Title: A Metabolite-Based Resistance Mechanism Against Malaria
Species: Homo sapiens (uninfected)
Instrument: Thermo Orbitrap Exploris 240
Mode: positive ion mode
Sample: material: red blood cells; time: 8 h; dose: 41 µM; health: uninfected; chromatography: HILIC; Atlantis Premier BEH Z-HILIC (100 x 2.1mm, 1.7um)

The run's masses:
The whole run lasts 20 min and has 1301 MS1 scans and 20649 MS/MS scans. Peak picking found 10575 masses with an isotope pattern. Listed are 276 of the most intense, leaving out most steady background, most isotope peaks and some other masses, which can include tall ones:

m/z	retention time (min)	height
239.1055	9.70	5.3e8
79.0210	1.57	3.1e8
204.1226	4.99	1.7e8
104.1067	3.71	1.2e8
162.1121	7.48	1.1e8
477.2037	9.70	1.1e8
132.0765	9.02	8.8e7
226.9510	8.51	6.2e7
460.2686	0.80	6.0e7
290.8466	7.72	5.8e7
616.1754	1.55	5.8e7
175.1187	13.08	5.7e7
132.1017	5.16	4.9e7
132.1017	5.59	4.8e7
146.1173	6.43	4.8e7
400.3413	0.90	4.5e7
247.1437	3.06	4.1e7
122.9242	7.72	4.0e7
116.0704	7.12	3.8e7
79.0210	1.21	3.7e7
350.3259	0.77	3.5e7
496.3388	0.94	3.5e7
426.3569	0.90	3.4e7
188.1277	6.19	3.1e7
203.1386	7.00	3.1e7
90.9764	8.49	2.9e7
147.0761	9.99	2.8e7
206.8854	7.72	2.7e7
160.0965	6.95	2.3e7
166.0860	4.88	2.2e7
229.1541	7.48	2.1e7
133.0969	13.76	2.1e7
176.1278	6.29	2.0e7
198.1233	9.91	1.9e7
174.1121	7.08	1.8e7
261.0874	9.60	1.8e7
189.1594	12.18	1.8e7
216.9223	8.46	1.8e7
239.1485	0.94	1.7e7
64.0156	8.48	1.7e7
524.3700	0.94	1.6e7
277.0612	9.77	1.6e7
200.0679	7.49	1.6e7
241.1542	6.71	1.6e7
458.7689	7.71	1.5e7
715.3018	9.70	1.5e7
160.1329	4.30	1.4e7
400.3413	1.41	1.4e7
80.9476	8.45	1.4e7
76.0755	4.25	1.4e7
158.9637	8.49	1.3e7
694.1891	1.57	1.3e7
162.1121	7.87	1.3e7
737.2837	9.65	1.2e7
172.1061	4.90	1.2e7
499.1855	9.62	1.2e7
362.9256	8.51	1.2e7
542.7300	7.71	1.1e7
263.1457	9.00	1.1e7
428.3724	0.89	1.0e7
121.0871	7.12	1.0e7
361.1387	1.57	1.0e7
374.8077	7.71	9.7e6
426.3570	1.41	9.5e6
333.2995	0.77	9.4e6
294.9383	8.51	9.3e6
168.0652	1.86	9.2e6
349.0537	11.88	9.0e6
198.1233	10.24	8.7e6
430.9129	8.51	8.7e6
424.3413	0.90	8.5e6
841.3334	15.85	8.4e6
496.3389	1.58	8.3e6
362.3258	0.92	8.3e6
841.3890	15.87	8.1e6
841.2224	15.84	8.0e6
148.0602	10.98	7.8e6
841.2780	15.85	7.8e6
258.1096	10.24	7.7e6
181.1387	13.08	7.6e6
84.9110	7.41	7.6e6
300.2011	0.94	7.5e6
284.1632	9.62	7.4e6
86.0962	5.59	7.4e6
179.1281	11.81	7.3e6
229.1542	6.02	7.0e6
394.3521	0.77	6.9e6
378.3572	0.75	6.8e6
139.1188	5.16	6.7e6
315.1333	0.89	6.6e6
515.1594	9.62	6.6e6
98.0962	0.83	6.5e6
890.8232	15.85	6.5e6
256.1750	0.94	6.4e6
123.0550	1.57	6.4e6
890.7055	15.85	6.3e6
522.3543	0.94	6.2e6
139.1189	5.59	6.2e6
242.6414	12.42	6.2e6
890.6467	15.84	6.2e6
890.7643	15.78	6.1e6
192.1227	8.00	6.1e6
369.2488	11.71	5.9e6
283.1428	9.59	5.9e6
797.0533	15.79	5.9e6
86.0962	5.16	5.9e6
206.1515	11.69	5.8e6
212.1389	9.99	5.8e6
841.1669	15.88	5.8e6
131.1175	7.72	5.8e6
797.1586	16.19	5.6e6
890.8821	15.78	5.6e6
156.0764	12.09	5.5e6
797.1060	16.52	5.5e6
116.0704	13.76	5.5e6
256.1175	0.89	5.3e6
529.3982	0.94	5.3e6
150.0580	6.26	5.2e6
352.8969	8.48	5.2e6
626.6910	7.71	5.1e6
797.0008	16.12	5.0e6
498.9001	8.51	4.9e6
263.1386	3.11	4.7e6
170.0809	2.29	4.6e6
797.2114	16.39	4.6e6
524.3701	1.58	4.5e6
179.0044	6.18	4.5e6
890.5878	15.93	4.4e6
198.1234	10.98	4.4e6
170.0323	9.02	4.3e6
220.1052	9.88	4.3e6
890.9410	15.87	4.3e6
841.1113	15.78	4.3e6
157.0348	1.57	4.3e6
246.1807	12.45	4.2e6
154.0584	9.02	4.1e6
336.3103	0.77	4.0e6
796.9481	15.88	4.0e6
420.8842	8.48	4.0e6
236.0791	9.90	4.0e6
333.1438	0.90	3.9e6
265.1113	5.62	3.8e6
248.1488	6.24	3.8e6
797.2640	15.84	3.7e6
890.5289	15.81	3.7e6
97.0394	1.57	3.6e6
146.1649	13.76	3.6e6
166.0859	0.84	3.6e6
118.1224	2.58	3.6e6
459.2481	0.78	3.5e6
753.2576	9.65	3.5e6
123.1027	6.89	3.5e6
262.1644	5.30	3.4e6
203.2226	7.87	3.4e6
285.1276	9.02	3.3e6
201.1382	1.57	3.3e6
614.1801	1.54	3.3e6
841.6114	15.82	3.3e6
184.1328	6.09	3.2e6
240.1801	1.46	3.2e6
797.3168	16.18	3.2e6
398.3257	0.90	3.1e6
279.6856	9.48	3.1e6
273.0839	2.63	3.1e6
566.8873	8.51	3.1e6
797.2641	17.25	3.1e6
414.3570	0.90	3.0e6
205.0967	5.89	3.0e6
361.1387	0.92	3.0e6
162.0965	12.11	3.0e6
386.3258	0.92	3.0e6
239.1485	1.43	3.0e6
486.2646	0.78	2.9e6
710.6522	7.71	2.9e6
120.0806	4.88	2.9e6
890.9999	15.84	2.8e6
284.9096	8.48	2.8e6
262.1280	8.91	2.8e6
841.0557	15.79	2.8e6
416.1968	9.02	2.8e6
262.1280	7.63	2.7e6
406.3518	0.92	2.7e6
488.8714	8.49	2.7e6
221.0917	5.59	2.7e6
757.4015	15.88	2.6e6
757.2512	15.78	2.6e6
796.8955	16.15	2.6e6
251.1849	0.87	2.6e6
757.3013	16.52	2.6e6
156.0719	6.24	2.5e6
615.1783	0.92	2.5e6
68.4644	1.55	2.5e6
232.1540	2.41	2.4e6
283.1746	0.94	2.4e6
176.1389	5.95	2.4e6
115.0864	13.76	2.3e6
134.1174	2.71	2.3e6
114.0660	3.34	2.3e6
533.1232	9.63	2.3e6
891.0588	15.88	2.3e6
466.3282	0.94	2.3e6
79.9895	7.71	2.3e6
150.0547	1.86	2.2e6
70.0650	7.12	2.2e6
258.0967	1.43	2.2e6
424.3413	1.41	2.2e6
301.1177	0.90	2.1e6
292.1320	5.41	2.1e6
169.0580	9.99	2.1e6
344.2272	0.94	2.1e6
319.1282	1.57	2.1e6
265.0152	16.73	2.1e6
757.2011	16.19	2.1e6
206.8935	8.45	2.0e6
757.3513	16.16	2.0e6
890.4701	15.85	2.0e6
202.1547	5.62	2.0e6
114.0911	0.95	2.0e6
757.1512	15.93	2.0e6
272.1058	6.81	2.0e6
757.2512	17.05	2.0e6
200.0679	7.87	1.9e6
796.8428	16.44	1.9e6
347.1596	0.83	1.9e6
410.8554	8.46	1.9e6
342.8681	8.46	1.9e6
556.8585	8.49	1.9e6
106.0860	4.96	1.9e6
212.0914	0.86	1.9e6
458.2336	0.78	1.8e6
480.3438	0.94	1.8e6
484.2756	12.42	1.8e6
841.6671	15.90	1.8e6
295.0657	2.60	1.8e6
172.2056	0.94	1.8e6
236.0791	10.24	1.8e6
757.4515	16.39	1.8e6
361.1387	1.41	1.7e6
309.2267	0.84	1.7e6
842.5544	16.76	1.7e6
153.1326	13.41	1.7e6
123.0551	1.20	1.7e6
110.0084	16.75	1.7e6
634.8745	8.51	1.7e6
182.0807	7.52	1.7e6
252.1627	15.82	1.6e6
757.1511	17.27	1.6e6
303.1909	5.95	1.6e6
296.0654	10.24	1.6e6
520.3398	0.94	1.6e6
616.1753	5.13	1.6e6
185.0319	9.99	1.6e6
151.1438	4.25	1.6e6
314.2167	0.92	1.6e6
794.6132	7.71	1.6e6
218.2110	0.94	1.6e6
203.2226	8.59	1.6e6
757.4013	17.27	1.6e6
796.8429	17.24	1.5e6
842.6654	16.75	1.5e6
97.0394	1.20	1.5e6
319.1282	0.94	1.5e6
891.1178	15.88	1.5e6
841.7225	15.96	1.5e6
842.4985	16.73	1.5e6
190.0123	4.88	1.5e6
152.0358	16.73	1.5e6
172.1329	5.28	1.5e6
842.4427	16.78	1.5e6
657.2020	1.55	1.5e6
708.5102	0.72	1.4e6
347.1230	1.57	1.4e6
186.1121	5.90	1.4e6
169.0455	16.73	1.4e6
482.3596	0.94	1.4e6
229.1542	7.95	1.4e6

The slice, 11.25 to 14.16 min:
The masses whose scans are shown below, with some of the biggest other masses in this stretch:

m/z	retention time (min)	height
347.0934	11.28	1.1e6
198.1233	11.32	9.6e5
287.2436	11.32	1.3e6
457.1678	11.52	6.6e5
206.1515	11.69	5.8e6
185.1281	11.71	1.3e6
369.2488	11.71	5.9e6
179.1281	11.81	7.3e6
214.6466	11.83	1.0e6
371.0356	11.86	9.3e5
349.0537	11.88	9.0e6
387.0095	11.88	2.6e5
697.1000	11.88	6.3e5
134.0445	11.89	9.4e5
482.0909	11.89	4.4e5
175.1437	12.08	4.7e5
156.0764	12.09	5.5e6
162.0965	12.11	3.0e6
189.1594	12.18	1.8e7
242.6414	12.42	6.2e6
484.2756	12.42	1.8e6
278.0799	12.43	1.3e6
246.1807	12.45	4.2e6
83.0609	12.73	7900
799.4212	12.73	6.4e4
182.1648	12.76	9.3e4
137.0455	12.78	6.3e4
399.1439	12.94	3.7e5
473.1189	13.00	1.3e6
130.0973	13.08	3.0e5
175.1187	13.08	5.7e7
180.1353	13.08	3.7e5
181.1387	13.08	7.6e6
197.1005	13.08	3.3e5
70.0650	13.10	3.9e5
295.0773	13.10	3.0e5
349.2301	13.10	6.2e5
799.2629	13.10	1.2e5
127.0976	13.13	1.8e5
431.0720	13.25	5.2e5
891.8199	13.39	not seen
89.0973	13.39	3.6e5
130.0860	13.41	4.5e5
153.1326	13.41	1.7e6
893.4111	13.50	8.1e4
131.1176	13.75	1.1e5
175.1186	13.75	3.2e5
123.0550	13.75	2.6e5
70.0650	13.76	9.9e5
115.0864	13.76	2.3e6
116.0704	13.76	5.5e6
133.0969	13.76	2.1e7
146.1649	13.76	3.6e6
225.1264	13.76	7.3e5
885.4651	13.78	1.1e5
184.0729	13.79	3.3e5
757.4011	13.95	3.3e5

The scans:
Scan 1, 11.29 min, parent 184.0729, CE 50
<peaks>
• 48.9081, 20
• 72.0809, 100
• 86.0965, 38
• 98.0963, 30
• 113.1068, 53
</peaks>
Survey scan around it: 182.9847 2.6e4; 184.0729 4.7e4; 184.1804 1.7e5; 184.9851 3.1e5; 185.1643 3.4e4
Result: The ion is C5H15NO4P+. Confidence 0.99. Class: Organic phosphoric acids and derivatives.
Peak assignments:
72.0809 = C4H10N+
86.0965 = C5H12N+ loss of H3PO4

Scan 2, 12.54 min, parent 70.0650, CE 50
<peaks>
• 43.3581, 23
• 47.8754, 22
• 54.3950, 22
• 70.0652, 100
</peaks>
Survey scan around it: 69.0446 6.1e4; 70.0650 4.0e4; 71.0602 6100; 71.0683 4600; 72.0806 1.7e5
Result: The ion is C4H8N+. May be an in-source fragment.

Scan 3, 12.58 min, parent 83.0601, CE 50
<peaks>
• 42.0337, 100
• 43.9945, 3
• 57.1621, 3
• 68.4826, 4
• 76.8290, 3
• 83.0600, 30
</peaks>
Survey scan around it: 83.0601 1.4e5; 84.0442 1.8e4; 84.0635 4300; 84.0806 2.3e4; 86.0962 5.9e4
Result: The ion is C4H7N2+. This scan alone may not settle the call. Confidence 0.98.
Peak assignments:
42.0337 = C2H4N+ loss of C2H3N
83.0600 = precursor

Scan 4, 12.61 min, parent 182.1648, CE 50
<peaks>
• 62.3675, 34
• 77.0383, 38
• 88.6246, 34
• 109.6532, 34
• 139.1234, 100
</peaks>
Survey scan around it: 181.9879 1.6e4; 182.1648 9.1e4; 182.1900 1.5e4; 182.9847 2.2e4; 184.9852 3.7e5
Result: The ion is C10H20N3+. This scan alone may not settle the call. Confidence 0.98.
Peak assignments:
77.0383 = C6H5+
139.1234 = C8H15N2+ loss of C2H5N

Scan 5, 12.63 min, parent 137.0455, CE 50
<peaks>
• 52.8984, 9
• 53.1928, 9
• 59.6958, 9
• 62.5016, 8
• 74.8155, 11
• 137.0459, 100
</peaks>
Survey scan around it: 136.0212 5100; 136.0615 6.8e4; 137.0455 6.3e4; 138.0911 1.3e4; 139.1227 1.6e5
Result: The ion is C5H5N4O+. This scan alone may not settle the call.

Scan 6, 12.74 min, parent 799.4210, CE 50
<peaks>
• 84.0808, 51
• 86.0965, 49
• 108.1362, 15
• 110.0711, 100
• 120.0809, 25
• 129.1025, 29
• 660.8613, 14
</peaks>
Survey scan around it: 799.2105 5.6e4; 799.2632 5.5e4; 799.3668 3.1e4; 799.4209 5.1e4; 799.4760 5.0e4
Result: Small ions: 129.1025 C6H13N2O+, 120.0809 C8H10N+, 110.0711 C5H8N3+, 86.0965 C5H12N+, 84.0808 C5H10N+. No confident formula. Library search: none. The spectrum may be mixed.

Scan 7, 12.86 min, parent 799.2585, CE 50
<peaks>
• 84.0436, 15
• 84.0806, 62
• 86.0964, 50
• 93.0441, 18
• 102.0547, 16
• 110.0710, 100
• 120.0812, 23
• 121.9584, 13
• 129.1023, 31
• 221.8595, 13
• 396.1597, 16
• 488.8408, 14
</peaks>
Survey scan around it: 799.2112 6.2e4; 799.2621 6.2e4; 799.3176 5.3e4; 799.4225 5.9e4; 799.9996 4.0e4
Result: Small ions: 129.1023 C6H13N2O+, 110.0710 C5H8N3+, 102.0547 C4H8NO2+, 86.0964 C5H12N+, 84.0806 C5H10N+. No confident formula. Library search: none. The spectrum may be mixed.

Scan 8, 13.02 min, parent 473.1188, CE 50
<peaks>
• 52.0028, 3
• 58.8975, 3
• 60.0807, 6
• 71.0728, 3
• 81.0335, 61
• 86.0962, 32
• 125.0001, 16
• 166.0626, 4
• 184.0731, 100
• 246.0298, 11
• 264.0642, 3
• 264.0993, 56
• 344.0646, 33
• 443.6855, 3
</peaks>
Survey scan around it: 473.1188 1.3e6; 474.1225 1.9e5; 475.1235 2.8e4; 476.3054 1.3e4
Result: Ion C14H27N4O10P2+, likely [M+H]+ of C14H26N4O10P2; structure open. Confidence 0.78.
Peak assignments:
60.0807 = C3H10N+
81.0335 = C5H5O+
86.0962 = C5H12N+
184.0731 = C5H15NO4P+
264.0993 = C10H19NO5P+
Candidates for C14H26N4O10P2 [M+H]+, with the chance of each:
C[N+](C)(C)CCOP(=O)(O)OP(=O)([O-])OCC1OC(n2ccc(N)nc2=O)CC1O, p=31%
none of these, p=69%

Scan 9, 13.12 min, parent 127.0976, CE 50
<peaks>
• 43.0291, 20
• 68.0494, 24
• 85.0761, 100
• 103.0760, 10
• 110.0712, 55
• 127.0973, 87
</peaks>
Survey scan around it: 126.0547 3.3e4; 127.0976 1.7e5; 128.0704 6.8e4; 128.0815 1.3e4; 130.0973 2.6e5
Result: Ion C5H11N4+, likely [M+H]+ of C5H10N4; structure open. Confidence 0.86. Class: Organonitrogen compounds.
Peak assignments:
68.0494 = C4H6N+ loss of CH5N3
85.0761 = C4H9N2+ loss of CH2N2
110.0712 = C5H8N3+ loss of NH3
127.0973 = precursor
Candidates for C5H10N4 [M+H]+, with the chance of each:
2-(3-cyanopropyl)guanidine, N#CCCCN=C(N)N, p=49%
5,6-dihydro-1H-pyridazine-2-carboximidamide, N=C(N)N1C=CCCN1, p=4%
none of these, p=47%

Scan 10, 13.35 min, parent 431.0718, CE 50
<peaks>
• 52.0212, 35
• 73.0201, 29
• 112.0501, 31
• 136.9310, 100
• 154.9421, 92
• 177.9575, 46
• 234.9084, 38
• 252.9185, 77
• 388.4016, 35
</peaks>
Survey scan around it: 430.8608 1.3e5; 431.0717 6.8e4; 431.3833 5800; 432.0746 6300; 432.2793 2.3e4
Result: Likely inorganic or metal-containing ion. Confidence 0.80. The spectrum may be mixed.

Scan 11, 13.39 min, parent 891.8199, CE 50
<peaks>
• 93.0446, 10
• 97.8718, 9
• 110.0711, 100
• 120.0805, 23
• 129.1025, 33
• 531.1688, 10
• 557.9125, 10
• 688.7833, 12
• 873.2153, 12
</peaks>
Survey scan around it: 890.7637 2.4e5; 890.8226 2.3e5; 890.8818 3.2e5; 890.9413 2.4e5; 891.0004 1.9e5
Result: Small ions: 129.1025 C6H13N2O+, 120.0805 C8H10N+, 110.0711 C5H8N3+, 93.0446 C5H5N2+. No confident formula. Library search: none.

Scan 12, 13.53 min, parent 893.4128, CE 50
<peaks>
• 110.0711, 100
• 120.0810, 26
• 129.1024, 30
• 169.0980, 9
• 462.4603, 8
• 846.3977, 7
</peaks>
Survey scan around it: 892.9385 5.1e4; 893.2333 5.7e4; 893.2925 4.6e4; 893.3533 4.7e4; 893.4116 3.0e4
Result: Small ions: 129.1024 C6H13N2O+, 120.0810 C8H10N+, 110.0711 C5H8N3+. No confident formula. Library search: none. The spectrum may be mixed.

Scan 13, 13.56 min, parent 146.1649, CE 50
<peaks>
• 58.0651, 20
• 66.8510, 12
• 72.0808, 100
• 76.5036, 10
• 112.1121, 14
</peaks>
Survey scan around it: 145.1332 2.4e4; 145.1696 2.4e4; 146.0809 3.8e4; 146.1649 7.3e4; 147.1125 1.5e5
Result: Likely spermidine, NCCCCNCCCN or a close isomer (C7H19N3, [M+H]+). Confidence 0.84.
Peak assignments:
58.0651 = C3H8N+ loss of C4H12N2
72.0808 = C4H10N+ loss of C3H10N2
Candidates for C7H19N3 [M+H]+, with the chance of each:
spermidine, NCCCCNCCCN, p=45%
none of these, p=55%

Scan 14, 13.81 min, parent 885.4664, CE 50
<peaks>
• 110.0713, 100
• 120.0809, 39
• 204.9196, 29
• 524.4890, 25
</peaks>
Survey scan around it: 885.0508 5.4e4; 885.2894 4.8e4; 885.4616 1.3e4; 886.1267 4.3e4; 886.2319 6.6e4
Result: Ion formula probably C39H61N14O10+. This ion alone may not settle the call. Confidence 0.70. The spectrum may be mixed.
Peak assignments:
110.0713 = C5H8N3+
120.0809 = C8H10N+

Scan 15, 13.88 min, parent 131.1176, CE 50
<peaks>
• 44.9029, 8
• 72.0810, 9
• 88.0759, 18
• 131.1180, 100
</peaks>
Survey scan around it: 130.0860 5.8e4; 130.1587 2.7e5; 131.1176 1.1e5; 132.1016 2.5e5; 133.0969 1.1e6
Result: Ion C6H15N2O+, likely [M+H]+ of C6H14N2O; structure open. Confidence 0.91.
Peak assignments:
72.0810 = C4H10N+ loss of C2H5NO
88.0759 = C4H10NO+ loss of C2H5N
131.1180 = precursor
Candidates for C6H14N2O [M+H]+, with the chance of each:
N-(1-aminoethyl)-N-ethylacetamide, CCN(C(C)=O)C(C)N, p=7%
5-methyl-3-propyl-1,2,4-oxadiazolidine, CCCC1NOC(C)N1, p=4%
none of these, p=89%

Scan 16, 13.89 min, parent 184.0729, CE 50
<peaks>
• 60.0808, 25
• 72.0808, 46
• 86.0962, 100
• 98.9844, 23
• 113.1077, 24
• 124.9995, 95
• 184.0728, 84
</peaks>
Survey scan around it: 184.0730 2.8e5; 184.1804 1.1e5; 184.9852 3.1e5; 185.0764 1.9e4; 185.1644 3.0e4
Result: The ion is C5H15NO4P+. Confidence 1.00.
Peak assignments:
60.0808 = C3H10N+
72.0808 = C4H10N+
86.0962 = C5H12N+ loss of H3PO4
98.9844 = H4O4P+ loss of C5H11N
124.9995 = C2H6O4P+ loss of C3H9N
184.0728 = precursor

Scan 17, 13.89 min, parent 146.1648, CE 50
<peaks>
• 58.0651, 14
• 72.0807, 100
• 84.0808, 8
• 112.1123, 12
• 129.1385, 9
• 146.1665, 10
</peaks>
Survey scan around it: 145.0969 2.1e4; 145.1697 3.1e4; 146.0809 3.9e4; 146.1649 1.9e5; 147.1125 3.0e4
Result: [M+H]+, C7H19N3, NCCCCNCCCN, spermidine [level 2] A positional isomer or stereoisomer could give the same spectrum.
Peak assignments:
58.0651 = C3H8N+ loss of C4H12N2
72.0807 = C4H10N+ (*CCCCN)
129.1385 = C7H17N2+ loss of NH3
146.1665 = precursor

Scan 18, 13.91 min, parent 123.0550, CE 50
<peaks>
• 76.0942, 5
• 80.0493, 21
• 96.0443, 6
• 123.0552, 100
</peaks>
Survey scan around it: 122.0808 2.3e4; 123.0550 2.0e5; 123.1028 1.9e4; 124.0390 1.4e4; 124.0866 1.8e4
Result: The ion is C6H7N2O+. May be an in-source fragment. Confidence 1.00.
Peak assignments:
80.0493 = C5H6N+ loss of HNCO
96.0443 = C5H6NO+ loss of HCN
123.0552 = precursor

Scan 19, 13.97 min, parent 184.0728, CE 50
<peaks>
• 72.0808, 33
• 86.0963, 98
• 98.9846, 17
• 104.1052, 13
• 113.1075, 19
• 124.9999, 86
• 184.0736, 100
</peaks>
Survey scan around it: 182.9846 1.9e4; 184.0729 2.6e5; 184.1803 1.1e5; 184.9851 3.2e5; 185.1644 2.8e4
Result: C5H15NO4P, seen as [M]+; assigned to Phosphocholine, C[N+](C)(C)CCOP(=O)([O-])O. Confidence 0.95.
Peak assignments:
72.0808 = C4H10N+
86.0963 = C5H12N+ loss of H3PO4
98.9846 = H4O4P+ loss of C5H11N
124.9999 = C2H6O4P+ loss of C3H9N
184.0736 = precursor
Candidates for C5H14NO4P [M]+, with the chance of each:
Phosphocholine, C[N+](C)(C)CCOP(=O)([O-])O, p=95%
none of these, p=5%

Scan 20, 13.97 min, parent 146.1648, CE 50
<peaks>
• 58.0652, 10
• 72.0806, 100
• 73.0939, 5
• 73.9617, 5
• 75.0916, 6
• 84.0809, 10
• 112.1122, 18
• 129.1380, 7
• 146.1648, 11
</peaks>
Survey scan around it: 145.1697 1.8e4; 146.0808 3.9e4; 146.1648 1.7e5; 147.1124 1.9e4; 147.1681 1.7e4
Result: [M+H]+, C7H19N3, NCCCCNCCCN, spermidine [level 2].
Peak assignments:
58.0652 = C3H8N+ loss of C4H12N2
72.0806 = C4H10N+ (*CCCCN)
75.0916 = C3H11N2+ loss of C4H9N
129.1380 = C7H17N2+ loss of NH3
146.1648 = precursor

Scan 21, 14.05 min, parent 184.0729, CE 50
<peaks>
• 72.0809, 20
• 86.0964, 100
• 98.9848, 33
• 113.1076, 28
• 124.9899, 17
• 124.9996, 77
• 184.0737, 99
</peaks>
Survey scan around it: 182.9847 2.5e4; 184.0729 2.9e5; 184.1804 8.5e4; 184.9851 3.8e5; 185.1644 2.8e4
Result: C5H15NO4P, seen as [M]+; assigned to Phosphocholine, C[N+](C)(C)CCOP(=O)([O-])O. Confidence 0.94.
Peak assignments:
72.0809 = C4H10N+
86.0964 = C5H12N+ loss of H3PO4
98.9848 = H4O4P+ loss of C5H11N
124.9996 = C2H6O4P+ loss of C3H9N
184.0737 = precursor
Candidates for C5H14NO4P [M]+, with the chance of each:
Phosphocholine, C[N+](C)(C)CCOP(=O)([O-])O, p=94%
none of these, p=6%

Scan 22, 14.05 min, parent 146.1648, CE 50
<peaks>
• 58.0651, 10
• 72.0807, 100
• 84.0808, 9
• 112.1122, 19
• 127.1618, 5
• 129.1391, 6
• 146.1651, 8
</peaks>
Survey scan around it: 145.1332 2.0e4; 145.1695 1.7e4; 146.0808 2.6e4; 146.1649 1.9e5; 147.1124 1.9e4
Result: Putatively spermidine (C7H19N3, [M+H]+): C(CCN)CNCCCN.
Peak assignments:
58.0651 = C3H8N+ loss of C4H12N2
72.0807 = C4H10N+ (*CCCCN)
129.1391 = C7H17N2+ loss of NH3
146.1651 = precursor

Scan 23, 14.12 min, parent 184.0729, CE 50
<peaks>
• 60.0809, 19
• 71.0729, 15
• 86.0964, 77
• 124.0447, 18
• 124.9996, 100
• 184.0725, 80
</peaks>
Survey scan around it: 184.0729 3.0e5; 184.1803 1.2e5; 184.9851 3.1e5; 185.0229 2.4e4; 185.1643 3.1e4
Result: The ion is C5H15NO4P+. Confidence 0.99.
Peak assignments:
60.0809 = C3H10N+
86.0964 = C5H12N+ loss of H3PO4
124.9996 = C2H6O4P+ loss of C3H9N
184.0725 = precursor

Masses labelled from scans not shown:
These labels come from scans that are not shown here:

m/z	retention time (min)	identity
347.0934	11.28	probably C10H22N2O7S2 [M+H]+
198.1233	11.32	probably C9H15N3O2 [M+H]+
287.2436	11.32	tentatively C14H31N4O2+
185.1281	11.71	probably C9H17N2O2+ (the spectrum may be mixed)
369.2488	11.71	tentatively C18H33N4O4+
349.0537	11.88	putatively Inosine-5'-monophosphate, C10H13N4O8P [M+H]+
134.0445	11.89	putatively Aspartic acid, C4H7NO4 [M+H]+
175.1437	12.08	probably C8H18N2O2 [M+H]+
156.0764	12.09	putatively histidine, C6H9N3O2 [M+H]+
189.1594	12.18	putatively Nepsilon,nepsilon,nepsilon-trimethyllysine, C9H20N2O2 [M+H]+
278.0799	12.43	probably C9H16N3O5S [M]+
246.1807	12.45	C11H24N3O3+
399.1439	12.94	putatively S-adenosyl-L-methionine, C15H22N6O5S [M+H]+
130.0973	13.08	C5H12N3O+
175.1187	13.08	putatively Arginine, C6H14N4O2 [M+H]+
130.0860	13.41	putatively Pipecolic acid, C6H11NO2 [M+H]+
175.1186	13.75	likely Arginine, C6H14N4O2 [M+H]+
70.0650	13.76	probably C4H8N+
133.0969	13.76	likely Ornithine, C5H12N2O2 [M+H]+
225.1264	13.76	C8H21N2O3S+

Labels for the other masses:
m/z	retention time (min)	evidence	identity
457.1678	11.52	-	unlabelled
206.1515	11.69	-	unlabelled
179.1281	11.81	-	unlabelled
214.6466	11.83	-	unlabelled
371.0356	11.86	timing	probably [M+Na]+ of the molecule that gives 349.0537 (putatively Inosine-5'-monophosphate)
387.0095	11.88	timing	probably [M+K]+ of the molecule that gives 349.0537 (putatively Inosine-5'-monophosphate)
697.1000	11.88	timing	probably [2M+H]+ of the molecule that gives 349.0537 (putatively Inosine-5'-monophosphate)
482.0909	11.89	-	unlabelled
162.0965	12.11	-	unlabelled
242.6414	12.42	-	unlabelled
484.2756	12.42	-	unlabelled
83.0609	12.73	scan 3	probably C4H7N2+
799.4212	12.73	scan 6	unlabelled
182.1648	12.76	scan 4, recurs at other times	probably C10H20N3+ (perhaps background, or a peak's tail)
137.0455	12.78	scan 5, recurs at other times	probably C5H5N4O+ (perhaps background, or a peak's tail)
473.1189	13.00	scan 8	probably C14H26N4O10P2 [M+H]+
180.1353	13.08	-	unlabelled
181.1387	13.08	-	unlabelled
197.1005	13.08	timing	probably [M+Na]+ of the molecule that gives 175.1187 (putatively Arginine)
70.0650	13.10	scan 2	probably C4H8N+
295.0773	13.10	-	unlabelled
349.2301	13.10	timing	probably [2M+H]+ of the molecule that gives 175.1187 (putatively Arginine)
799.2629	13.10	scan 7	unlabelled
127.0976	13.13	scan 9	probably C5H10N4 [M+H]+
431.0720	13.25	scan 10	probably an inorganic or metal-containing ion
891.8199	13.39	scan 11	unlabelled
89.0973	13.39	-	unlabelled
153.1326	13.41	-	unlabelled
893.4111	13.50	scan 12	unlabelled
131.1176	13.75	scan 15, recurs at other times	probably C6H14N2O [M+H]+ (perhaps background, or a peak's tail)
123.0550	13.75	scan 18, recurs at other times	C6H7N2O+ (perhaps background, or a peak's tail)
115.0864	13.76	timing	probably [M+H-H2O]+ of the molecule that gives 133.0969 (likely Ornithine)
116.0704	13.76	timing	probably [M+H-NH3]+ of the molecule that gives 133.0969 (likely Ornithine)
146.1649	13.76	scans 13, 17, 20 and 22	likely spermidine or an isomer, C7H19N3 [M+H]+
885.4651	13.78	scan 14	tentatively C39H61N14O10+ (the spectrum may be mixed)
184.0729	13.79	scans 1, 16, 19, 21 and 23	Phosphocholine, C5H15NO4P [M]+
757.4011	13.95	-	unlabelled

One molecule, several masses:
- At 11.88 min, 4 masses probably come from one molecule, putatively Inosine-5'-monophosphate (C10H13N4O8P): 349.0537 [M+H]+, 371.0356 [M+Na]+, 387.0095 [M+K]+ and 697.1000 [2M+H]+.
- At 13.08 min, 3 masses probably come from one molecule, putatively Arginine (C6H14N4O2): 175.1187 [M+H]+, 197.1005 [M+Na]+ and 349.2301 [2M+H]+.
- At 13.76 min, 3 masses probably come from one molecule, likely Ornithine (C5H12N2O2): 133.0969 [M+H]+, 115.0864 [M+H-H2O]+ and 116.0704 [M+H-NH3]+.